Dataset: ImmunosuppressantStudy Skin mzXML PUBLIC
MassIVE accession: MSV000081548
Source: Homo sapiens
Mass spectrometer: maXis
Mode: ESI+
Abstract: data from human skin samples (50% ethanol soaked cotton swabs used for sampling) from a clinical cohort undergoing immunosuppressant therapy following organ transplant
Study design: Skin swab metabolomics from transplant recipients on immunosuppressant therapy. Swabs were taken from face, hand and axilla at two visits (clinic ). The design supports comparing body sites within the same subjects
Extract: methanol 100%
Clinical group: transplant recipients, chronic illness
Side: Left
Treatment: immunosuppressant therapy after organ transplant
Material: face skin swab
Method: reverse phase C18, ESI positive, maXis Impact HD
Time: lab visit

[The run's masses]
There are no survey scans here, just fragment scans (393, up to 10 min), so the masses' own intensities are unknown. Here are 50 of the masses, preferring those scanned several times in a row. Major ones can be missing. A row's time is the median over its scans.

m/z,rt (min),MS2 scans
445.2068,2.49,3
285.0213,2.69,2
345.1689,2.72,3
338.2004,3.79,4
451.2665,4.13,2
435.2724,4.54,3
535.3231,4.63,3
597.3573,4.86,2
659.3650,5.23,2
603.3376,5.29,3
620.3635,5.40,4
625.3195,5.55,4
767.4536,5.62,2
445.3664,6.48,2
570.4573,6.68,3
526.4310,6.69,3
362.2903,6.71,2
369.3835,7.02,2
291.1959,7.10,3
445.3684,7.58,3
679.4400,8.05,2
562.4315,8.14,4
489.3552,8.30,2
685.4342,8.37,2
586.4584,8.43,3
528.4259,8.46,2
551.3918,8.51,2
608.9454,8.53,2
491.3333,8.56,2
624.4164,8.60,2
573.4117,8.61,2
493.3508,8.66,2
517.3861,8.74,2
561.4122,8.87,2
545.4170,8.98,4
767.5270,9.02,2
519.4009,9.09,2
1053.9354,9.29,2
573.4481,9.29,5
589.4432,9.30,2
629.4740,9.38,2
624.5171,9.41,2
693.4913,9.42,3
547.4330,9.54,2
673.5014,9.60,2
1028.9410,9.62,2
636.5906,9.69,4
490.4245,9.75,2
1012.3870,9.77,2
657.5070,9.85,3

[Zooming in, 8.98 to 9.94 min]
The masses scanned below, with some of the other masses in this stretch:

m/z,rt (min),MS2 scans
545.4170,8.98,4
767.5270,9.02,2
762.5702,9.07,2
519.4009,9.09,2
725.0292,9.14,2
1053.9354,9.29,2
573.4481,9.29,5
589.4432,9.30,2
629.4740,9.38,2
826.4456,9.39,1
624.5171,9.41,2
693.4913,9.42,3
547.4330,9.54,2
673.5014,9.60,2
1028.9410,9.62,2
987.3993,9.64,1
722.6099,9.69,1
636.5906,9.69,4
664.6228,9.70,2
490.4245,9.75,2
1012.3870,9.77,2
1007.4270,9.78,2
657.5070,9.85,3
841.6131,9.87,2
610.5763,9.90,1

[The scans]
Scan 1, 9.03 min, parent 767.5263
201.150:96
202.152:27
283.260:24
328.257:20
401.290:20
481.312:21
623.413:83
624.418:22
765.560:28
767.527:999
No annotation.

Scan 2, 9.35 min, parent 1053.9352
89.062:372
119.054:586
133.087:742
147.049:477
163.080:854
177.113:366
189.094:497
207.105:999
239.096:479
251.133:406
Small ions: 133.087 C6H13O3+. Possible markers: 133.087 (polyethylene glycol unit).

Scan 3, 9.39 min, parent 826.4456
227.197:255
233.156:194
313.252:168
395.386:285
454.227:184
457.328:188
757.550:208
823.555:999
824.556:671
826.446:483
No annotation.

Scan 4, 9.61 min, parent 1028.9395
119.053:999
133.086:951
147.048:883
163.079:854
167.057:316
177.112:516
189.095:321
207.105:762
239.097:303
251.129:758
Small ions: 133.086 C6H13O3+. Possible markers: 133.086 (polyethylene glycol unit).

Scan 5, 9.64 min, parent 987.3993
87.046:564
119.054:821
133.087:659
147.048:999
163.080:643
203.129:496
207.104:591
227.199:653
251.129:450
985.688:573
Small ions: 133.087 C6H13O3+. Possible markers: 133.087 (polyethylene glycol unit).

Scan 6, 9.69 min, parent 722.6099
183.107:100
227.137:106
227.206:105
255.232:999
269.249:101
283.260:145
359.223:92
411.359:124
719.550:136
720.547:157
Not annotated.

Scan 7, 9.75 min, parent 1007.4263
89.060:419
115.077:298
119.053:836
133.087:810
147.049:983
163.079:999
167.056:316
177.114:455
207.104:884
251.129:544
Small ions: 89.060 C4H9O2+. Possible markers: 89.060 (polyethylene glycol unit).

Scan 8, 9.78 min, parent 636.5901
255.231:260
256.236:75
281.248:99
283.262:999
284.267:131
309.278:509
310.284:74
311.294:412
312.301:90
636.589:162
Ion formula probably C40H78NO4+.
Annotated peaks:
  255.231 C16H31O2+
  281.248 C18H33O2+
  283.262 C18H35O2+
  309.278 C20H37O2+
  311.294 C20H39O2+
  636.589 C40H78NO4+ (precursor)

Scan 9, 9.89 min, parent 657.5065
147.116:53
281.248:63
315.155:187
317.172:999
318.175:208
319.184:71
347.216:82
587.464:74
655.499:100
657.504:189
Ion formula probably C36H74KO7+. This ion alone may not settle the call.
Annotated peaks:
  147.116 C11H15+
  281.248 C18H33O2+
  315.155 C14H28KO5+
  317.172 C14H30KO5+
  319.184 C21H28K+

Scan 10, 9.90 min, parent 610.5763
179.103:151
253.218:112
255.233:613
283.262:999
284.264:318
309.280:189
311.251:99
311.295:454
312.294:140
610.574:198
Ion formula probably C38H76NO4+.
Annotated peaks:
  255.233 C16H31O2+
  283.262 C18H35O2+
  309.280 C20H37O2+
  311.295 C20H39O2+
  610.574 C38H76NO4+ (precursor)

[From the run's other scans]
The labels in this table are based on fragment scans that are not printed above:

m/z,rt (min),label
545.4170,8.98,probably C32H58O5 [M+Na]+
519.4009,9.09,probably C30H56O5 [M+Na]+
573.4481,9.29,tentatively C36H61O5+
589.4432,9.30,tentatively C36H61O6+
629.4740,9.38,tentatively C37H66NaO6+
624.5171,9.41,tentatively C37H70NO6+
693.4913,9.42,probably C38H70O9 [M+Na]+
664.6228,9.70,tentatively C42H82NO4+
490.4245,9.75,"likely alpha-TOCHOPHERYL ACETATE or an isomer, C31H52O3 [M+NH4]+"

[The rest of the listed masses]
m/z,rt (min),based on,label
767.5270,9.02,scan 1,unassigned
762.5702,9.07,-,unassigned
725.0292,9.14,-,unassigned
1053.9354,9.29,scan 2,unassigned
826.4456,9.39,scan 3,unassigned
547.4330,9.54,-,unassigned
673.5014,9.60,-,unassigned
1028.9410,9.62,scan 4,unassigned
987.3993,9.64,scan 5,unassigned
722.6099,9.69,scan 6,unassigned
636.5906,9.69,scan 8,tentatively C40H78NO4+
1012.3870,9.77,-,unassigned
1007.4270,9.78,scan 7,unassigned
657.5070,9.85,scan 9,tentatively C36H74KO7+
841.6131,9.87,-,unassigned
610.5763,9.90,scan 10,tentatively C38H76NO4+